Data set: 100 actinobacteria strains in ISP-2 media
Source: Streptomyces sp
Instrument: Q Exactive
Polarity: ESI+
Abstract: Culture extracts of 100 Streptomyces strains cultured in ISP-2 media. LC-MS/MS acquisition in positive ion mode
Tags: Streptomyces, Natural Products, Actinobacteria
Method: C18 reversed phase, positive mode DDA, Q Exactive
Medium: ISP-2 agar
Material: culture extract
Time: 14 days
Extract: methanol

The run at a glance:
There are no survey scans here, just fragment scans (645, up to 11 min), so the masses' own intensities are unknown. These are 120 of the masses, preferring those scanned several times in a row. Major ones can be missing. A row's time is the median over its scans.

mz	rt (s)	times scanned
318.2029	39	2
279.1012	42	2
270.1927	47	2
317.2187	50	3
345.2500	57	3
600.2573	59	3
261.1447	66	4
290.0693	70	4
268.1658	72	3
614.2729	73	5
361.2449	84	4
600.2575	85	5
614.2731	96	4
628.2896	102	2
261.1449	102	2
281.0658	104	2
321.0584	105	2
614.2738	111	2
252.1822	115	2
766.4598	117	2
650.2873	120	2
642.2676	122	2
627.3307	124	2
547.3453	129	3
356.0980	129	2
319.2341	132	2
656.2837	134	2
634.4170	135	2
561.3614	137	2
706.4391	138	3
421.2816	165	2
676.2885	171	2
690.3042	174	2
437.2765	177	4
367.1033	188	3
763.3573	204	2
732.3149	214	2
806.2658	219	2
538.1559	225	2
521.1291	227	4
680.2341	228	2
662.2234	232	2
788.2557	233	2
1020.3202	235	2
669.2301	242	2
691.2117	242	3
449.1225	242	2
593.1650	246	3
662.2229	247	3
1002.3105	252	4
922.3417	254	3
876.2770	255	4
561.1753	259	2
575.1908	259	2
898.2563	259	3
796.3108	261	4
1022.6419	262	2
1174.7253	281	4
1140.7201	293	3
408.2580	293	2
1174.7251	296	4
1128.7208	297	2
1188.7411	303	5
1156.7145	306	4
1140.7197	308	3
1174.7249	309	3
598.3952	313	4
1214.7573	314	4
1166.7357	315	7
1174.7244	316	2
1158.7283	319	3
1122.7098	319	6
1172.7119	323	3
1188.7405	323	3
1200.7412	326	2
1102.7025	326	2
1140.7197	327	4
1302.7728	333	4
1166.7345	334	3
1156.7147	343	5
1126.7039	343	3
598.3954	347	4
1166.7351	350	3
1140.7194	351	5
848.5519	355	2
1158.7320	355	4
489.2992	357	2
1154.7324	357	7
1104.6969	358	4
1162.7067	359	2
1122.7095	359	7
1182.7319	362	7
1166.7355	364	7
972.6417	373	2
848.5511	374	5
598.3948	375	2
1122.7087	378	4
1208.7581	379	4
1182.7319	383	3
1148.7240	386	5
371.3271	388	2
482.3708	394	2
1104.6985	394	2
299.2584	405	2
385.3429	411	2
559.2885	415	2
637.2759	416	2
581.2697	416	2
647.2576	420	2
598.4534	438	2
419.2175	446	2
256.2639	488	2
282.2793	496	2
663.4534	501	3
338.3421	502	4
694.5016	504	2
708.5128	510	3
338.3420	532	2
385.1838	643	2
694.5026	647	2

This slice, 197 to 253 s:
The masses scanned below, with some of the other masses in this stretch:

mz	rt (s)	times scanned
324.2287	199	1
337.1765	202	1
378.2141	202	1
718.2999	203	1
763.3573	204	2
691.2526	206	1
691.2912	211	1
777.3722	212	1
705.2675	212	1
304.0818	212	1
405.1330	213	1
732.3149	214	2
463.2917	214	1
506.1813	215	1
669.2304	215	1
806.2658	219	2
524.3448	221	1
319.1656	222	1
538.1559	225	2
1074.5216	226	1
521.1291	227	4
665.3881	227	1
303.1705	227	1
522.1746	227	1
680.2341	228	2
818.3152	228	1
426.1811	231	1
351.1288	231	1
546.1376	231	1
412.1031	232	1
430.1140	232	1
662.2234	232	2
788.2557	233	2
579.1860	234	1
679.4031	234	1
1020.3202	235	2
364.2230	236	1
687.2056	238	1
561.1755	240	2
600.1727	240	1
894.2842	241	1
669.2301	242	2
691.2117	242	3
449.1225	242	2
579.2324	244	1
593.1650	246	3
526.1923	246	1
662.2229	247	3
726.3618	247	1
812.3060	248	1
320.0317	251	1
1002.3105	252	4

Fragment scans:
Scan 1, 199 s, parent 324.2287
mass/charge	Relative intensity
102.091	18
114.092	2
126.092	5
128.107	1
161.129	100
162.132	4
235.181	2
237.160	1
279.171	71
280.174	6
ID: Formula only (level 4): C17H29N3O3, [M+H]+.
Fragment ions: 279.171: C15H23N2O3+ (C2H7N lost); 161.129: C7H17N2O2+ (C10H13NO lost); 126.092: C7H12NO+ (C10H18N2O2 lost); 102.091: C5H12NO+

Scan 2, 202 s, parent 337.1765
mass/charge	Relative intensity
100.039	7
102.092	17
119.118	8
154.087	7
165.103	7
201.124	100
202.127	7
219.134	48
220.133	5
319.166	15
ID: [M+H]+ of C17H24N2O5; best candidate, uncertain: legonoxamine B, O=C(O)CCC(=O)NCCCCCN(O)C(=O)Cc1ccccc1. (p = 0.70). Class: Benzene and substituted derivatives.
Candidates for C17H24N2O5 [M+H]+, with the chance of each: legonoxamine B, O=C(O)CCC(=O)NCCCCCN(O)C(=O)Cc1ccccc1 (70%); not listed (30%)
Fragment ions: 319.166: C17H23N2O4+ (H2O lost); 220.133: C13H18NO2+ (C4H7NO3 lost); 219.134: C9H19N2O4+ (C8H6O lost); 201.124: C9H17N2O3+ (C8H8O2 lost); 165.103: C9H13N2O+ (C8H12O4 lost); 154.087: C8H12NO2+ (C9H13NO3 lost); 119.118: C5H15N2O+; 102.092: C5H12NO+; 100.039: C4H6NO2+

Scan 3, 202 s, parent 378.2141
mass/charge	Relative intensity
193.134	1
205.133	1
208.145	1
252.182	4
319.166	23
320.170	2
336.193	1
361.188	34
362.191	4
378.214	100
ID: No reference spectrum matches. Formula: undetermined. Losses from the precursor: NH3 to 361.188.

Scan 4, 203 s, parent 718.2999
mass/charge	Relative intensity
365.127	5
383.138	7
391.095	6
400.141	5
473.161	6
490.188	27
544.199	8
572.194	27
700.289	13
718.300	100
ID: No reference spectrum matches. Formula candidates: C41H45NNaO9+, score 0.14. Losses from the precursor: H2O to 700.289.

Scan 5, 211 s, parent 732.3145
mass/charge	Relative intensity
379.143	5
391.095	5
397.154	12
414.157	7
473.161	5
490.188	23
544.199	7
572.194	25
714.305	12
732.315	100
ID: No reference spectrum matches. Formula candidates: C44H46NO9+, score 0.47. Losses from the precursor: H2O to 714.305.

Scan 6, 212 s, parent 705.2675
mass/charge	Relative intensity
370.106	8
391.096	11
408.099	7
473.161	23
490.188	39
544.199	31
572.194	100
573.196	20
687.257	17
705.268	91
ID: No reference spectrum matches. Formula candidates: C37H41N2O12+, score 0.22. Losses from the precursor: H2O to 687.257.

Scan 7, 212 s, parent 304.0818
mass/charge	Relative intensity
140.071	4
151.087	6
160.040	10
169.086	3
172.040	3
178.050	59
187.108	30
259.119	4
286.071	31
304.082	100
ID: C15H14NO6+; most likely C15H13NO6 as [M+H]+. No structure assigned. (p = 0.74).
Fragment ions: 304.082: precursor; 286.071: C15H12NO5+ (H2O lost); 178.050: C9H8NO3+ (C6H6O3 lost); 172.040: C10H6NO2+ (C5H8O4 lost); 160.040: C9H6NO2+ (C6H8O4 lost); 140.071: C7H10NO2+ (C8H4O4 lost)

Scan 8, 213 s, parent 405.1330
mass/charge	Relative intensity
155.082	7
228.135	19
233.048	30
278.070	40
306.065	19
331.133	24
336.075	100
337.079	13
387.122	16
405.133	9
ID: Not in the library, but it fragments like a known compound (Cn1cc(C2=NC(C)(C(=O)NC(C(=O)O)C3CCCN3)CO2)c2c(O)cc(Cl)cc21) offset by -30.0106 = -CH2O. So [M+H]+ of C19H21ClN4O4. Treat the relationship as a lead only.
Fragment ions: 405.133: precursor; 387.122: C19H20ClN4O3+ (H2O lost); 336.075: C15H15ClN3O4+ (C4H7N lost); 331.133: C17H20ClN4O+ (C2H2O3 lost); 306.065: C14H13ClN3O3+ (C5H9NO lost); 278.070: C13H13ClN3O2+ (C6H9NO2 lost); 233.048: C12H10ClN2O+ (C7H12N2O3 lost); 228.135: C10H18N3O3+ (C9H4ClNO lost); 155.082: C7H11N2O2+

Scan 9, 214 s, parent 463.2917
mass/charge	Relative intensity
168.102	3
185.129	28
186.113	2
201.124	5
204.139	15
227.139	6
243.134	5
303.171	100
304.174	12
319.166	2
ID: C24H39N4O5+; most likely C24H38N4O5 as [M+H]+. No structure assigned. (p = 0.96).
Candidates for C24H38N4O5 [M+H]+, with the chance of each: CC(=O)NCCCCCN(O)C(=O)CCC(=O)NCCCCCNC(=O)Cc1ccccc1 (in silico) (10%); CC(=O)N(O)CCCCCNC(=O)CCC(=O)N(O)CCCCc1cccc(CC2CC2)n1 (9%); not listed (81%)
Fragment ions: 303.171: C17H23N2O3+ (C7H16N2O2 lost); 243.134: C11H19N2O4+; 227.139: C11H19N2O3+; 204.139: C13H18NO+; 201.124: C9H17N2O3+; 185.129: C9H17N2O2+

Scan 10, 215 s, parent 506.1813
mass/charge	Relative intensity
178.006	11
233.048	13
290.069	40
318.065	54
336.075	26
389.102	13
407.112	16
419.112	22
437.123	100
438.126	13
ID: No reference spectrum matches. Formula candidates: C23H33NNaO8S+, score 0.19.

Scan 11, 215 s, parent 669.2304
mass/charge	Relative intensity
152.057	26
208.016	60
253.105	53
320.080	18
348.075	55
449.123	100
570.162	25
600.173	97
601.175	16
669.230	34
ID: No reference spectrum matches. Formula: undetermined.

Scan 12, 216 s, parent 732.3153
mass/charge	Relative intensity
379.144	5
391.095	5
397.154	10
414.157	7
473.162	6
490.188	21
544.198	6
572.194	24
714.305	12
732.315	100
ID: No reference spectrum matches. Formula candidates: C44H46NO9+, score 0.55. The first would be C44H45NO9 as [M+H]+. Assuming C44H46NO9+: assigned ions: 714.305 C44H44NO8+, 572.194 C32H30NO9+, 544.198 C31H30NO8+, 490.188 C28H28NO7+, 414.157 C22H24NO7+, 391.095 C26H15O4+. Losses from the precursor: H2O to 714.305.

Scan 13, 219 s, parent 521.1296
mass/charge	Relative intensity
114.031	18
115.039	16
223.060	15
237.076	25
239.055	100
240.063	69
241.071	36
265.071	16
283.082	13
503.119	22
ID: Ion formula probably C24H25O13+. (p = 0.79).
Fragment ions: 503.119: C24H23O12+ (H2O lost); 283.082: C13H15O7+; 265.071: C13H13O6+; 241.071: C11H13O6+; 240.063: C11H12O6+•; 239.055: C11H11O6+; 237.076: C12H13O5+; 223.060: C11H11O5+; 115.039: C5H7O3+

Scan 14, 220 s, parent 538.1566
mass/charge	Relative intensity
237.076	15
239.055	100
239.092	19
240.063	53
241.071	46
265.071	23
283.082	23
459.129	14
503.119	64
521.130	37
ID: C24H28NO13+; most likely C24H24O13 as [M+NH4]+. No structure assigned. (p = 0.85).
Fragment ions: 521.130: C24H25O13+ (NH3 lost); 503.119: C24H23O12+ (H2O + NH3 lost); 459.129: C23H23O10+ (CH5NO3 lost); 283.082: C13H15O7+; 265.071: C13H13O6+; 241.071: C11H13O6+; 240.063: C11H12O6+•; 239.092: C12H15O5+; 239.055: C11H11O6+; 237.076: C12H13O5+

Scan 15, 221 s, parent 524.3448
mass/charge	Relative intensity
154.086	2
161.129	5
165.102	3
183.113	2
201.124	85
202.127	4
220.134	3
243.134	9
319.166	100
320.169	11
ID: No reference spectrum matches. Formula: undetermined.

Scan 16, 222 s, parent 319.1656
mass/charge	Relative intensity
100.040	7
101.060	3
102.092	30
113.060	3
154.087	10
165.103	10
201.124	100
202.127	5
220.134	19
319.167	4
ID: C17H23N2O4+; most likely C17H22N2O4 as [M+H]+. No structure assigned. (p = 0.95). Class: Benzene and substituted derivatives.
Candidates for C17H22N2O4 [M+H]+, with the chance of each: Terragine B, O=C(Cc1ccccc1)N(O)CCCCCN1C(=O)CCC1=O (31%); not listed (69%)
Fragment ions: 319.167: precursor; 220.134: C13H18NO2+ (C4H5NO2 lost); 201.124: C9H17N2O3+ (C8H6O lost); 165.103: C9H13N2O+ (C8H10O3 lost); 154.087: C8H12NO2+ (C9H11NO2 lost); 102.092: C5H12NO+; 100.040: C4H6NO2+

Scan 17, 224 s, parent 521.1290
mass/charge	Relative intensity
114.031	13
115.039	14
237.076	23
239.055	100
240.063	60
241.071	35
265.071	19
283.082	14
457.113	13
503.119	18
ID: Comes out with scan 14, and the two masses fit one molecule, C24H24O13, as [M+NH4]+ there and [M+H]+ here. The ion is then C24H25O13+.
Fragment ions: 503.119: C24H23O12+ (H2O lost); 457.113: C23H21O10+ (CH2O2 + H2O lost); 283.082: C13H15O7+; 265.071: C13H13O6+; 241.071: C11H13O6+; 240.063: C11H12O6+•; 239.055: C11H11O6+; 237.076: C12H13O5+; 115.039: C5H7O3+

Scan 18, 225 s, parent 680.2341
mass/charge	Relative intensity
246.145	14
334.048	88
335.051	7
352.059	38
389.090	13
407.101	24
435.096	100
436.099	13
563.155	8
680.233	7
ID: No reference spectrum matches. Formula: undetermined.

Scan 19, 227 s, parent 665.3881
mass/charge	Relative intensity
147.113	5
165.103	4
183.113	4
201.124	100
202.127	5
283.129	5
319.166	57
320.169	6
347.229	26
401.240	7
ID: C32H53N6O9+; most likely C32H52N6O9 as [M+H]+. No structure assigned. (p = 0.95).
Fragment ions: 401.240: C18H33N4O6+; 347.229: C15H31N4O5+; 201.124: C9H17N2O3+; 147.113: C6H15N2O2+

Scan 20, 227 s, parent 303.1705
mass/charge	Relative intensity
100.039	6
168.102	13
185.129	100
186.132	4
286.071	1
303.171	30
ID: C17H23N2O3+; most likely C17H22N2O3 as [M+H]+. No structure assigned. (p = 0.86). Class: Benzene and substituted derivatives.
Candidates for C17H22N2O3 [M+H]+, with the chance of each: O=C(Cc1ccccc1)NCCCCCN1C(=O)CCC1=O (in silico) (23%); not listed (77%)
Fragment ions: 303.171: precursor; 185.129: C9H17N2O2+ (C8H6O lost); 168.102: C9H14NO2+ (C8H9NO lost); 100.039: C4H6NO2+

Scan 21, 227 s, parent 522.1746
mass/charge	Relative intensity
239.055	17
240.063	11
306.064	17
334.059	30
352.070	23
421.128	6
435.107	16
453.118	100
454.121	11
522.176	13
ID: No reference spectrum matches. Formula candidates: C20H32N3O11S+, score 0.14.

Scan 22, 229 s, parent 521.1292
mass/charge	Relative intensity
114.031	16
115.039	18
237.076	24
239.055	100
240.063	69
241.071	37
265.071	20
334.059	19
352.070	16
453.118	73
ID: Comes out with scan 14, and the two masses fit one molecule, C24H24O13, as [M+NH4]+ there and [M+H]+ here. The ion is then C24H25O13+.
Fragment ions: 265.071: C13H13O6+; 241.071: C11H13O6+; 240.063: C11H12O6+•; 239.055: C11H11O6+; 237.076: C12H13O5+; 115.039: C5H7O3+

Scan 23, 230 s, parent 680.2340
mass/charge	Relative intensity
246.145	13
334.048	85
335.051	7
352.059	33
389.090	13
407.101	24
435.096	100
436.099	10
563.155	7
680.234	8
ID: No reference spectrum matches. Formula: undetermined.

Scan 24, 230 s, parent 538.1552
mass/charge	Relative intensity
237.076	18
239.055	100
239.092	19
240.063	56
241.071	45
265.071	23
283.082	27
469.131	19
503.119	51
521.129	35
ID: C24H28NO13+; most likely C24H24O13 as [M+NH4]+. No structure assigned. (p = 0.85).
Fragment ions: 521.129: C24H25O13+ (NH3 lost); 503.119: C24H23O12+ (H2O + NH3 lost); 283.082: C13H15O7+; 265.071: C13H13O6+; 241.071: C11H13O6+; 240.063: C11H12O6+•; 239.092: C12H15O5+; 239.055: C11H11O6+; 237.076: C12H13O5+

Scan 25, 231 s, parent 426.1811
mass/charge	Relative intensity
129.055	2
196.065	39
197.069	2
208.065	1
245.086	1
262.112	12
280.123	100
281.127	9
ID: C18H28N5O5S+; most likely C18H27N5O5S as [M+H]+. No structure assigned. (p = 0.83).
Fragment ions: 280.123: C12H18N5OS+ (C6H10O4 lost); 262.112: C12H16N5S+ (C6H12O5 lost); 196.065: C7H10N5S+

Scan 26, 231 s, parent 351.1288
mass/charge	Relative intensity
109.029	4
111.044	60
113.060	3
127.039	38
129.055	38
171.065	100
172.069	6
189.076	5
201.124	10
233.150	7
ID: C14H23O10+; most likely C14H22O10 as [M+H]+. No structure assigned. (p = 0.75).
Fragment ions: 189.076: C8H13O5+ (C6H10O5 lost); 171.065: C8H11O4+ (C6H12O6 lost); 129.055: C6H9O3+; 127.039: C6H7O3+; 111.044: C6H7O2+; 109.029: C6H5O2+

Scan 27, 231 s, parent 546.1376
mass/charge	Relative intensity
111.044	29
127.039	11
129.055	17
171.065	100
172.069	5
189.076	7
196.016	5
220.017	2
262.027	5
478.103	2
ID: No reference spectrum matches. Formula candidates: C27H25NNaO10+, score 0.29. Small ions: 129.055 C6H9O3+, 127.039 C6H7O3+, 111.044 C6H7O2+.

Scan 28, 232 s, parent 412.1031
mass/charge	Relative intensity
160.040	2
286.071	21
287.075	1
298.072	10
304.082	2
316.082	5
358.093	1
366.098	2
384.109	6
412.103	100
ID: Ion formula probably C21H18NO8+. (p = 0.52).
Fragment ions: 412.103: precursor; 384.109: C20H18NO7+ (CO lost); 366.098: C20H16NO6+ (CH2O2 lost); 358.093: C18H16NO7+ (C3H2O lost); 316.082: C16H14NO6+ (C5H4O2 lost); 304.082: C15H14NO6+ (C6H4O2 lost); 298.072: C16H12NO5+ (C5H6O3 lost); 286.071: C15H12NO5+ (C6H6O3 lost); 160.040: C9H6NO2+

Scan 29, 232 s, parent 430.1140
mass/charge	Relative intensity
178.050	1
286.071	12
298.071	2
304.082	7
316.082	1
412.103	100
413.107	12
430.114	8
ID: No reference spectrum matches. Formula candidates: C21H20NO9+, score 0.83. Assuming C21H20NO9+: assigned ions: 412.103 C21H18NO8+, 304.082 C15H14NO6+, 286.071 C15H12NO5+. Losses from the precursor: H2O to 412.103.

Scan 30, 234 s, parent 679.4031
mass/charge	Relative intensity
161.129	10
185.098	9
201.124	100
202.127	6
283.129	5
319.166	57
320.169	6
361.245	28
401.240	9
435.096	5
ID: C33H55N6O9+; most likely C33H54N6O9 as [M+H]+. No structure assigned. (p = 0.95). Class: Benzene and substituted derivatives.
Candidates for C33H54N6O9 [M+H]+, with the chance of each: CC(=O)N(O)CCCCCNC(=O)CCC(=O)N(O)CCCCCNC(=O)CCC(=O)N(O)CCCCCNC(=O)Cc1ccccc1 (23%); CC(=O)NCCCCCN(O)C(=O)CCC(=O)NCCCCCN(O)C(=O)CCC(=O)NCCCCCN(O)C(=O)Cc1ccccc1 (in silico) (3%); not listed (74%)
Fragment ions: 401.240: C18H33N4O6+; 361.245: C16H33N4O5+; 201.124: C9H17N2O3+; 161.129: C7H17N2O2+

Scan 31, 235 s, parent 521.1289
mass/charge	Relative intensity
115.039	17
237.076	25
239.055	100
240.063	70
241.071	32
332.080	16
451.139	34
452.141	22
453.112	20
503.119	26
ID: This mass peaks at the same time as that of scan 14, and together they fit one molecule, C24H24O13, as [M+NH4]+ there and [M+H]+ here. That would make the ion C24H25O13+.
Fragment ions: 503.119: C24H23O12+ (H2O lost); 241.071: C11H13O6+; 240.063: C11H12O6+•; 239.055: C11H11O6+; 237.076: C12H13O5+; 115.039: C5H7O3+

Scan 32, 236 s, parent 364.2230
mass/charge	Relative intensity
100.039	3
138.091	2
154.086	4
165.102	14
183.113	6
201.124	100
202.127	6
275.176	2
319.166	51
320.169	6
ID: Ion formula probably C19H30N3O4+. (p = 0.69).
Fragment ions: 319.166: C17H23N2O4+ (C2H7N lost); 201.124: C9H17N2O3+ (C10H13NO lost); 183.113: C9H15N2O2+ (C10H15NO2 lost); 165.102: C9H13N2O+ (C10H17NO3 lost); 154.086: C8H12NO2+

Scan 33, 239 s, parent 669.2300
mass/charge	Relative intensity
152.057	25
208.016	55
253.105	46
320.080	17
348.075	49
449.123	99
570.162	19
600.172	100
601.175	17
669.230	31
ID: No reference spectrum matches. Formula: undetermined.

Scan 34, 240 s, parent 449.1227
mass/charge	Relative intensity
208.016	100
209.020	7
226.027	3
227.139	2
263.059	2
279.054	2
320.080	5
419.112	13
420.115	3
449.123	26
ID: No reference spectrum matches. Formula candidates: C17H25N2O10S+, score 0.08. Losses from the precursor: CH2O to 419.112.

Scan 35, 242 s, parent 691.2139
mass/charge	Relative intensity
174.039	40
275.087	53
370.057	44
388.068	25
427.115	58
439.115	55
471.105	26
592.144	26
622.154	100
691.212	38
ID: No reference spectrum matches. Formula candidates: C35H35N2O13+, score 0.09.

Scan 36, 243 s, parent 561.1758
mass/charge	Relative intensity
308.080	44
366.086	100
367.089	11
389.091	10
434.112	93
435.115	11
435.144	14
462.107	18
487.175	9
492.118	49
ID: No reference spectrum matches. Formula: undetermined.

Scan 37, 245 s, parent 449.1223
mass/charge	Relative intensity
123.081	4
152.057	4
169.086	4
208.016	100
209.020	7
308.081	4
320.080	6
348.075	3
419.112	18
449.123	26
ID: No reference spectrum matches. Formula candidates: C17H25N2O10S+, score 0.12. Losses from the precursor: CH2O to 419.112.

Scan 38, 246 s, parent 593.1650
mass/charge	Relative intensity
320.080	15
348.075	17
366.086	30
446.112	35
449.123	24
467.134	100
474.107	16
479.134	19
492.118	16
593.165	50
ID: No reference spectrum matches. Formula candidates: C23H33N2O14S+, score 0.15.

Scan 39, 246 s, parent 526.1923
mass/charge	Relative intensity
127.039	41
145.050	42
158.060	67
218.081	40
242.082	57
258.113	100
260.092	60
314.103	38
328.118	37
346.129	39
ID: C24H32NO12+; most likely C24H31NO12 as [M+H]+. No structure assigned. (p = 0.97).
Fragment ions: 346.129: C18H20NO6+ (C6H12O6 lost); 328.118: C18H18NO5+ (C6H14O7 lost); 314.103: C17H16NO5+; 260.092: C14H14NO4+; 258.113: C15H16NO3+; 242.082: C14H12NO3+; 218.081: C12H12NO3+; 158.060: C10H8NO+; 145.050: C6H9O4+; 127.039: C6H7O3+

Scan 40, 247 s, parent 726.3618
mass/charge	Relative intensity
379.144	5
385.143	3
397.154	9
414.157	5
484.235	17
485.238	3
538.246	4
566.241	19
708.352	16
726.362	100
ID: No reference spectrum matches. Formula candidates: C38H52N3O11+, score 0.09. Losses from the precursor: H2O to 708.352.

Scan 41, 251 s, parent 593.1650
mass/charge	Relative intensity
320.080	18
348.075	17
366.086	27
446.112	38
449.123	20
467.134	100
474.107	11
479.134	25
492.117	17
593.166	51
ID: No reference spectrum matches. Formula candidates: C23H33N2O14S+, score 0.16.

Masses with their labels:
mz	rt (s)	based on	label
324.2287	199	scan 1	probably C17H29N3O3 [M+H]+
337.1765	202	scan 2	tentatively legonoxamine B, C17H24N2O5 [M+H]+
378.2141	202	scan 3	unknown
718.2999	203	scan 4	unknown
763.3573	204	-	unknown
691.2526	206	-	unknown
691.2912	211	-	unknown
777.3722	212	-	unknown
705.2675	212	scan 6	unknown
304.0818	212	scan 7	probably C15H13NO6 [M+H]+
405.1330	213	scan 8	probably C19H21ClN4O4 [M+H]+
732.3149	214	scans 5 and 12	unknown
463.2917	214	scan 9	probably C24H38N4O5 [M+H]+
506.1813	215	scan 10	unknown
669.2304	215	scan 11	unknown
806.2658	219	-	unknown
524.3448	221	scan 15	unknown
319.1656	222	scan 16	probably C17H22N2O4 [M+H]+
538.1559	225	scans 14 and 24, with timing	probably [M+NH4]+ of the molecule that gives 521.1291 (C24H24O13)
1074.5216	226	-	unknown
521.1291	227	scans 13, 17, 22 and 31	probably C24H24O13 [M+H]+
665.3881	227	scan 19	probably C32H52N6O9 [M+H]+
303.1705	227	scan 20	probably C17H22N2O3 [M+H]+
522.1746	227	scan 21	unknown
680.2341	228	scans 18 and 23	unknown
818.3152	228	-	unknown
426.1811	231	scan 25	probably C18H27N5O5S [M+H]+
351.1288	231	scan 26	probably C14H22O10 [M+H]+
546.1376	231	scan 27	unknown
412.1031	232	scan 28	tentatively C21H18NO8+
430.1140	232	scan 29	unknown
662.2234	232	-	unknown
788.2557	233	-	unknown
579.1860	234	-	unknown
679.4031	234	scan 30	probably C33H54N6O9 [M+H]+
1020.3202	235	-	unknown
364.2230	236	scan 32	tentatively C19H30N3O4+
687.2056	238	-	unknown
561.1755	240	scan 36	unknown
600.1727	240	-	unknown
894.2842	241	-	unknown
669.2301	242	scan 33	unknown
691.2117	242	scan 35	unknown
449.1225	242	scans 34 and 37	unknown
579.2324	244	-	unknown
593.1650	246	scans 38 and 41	unknown
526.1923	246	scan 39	probably C24H31NO12 [M+H]+
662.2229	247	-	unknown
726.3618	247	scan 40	unknown
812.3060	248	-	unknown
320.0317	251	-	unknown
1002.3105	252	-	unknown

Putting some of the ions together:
- At 227 s, 2 masses probably come from one molecule, C24H24O13: 521.1291 [M+H]+ and 538.1559 [M+NH4]+.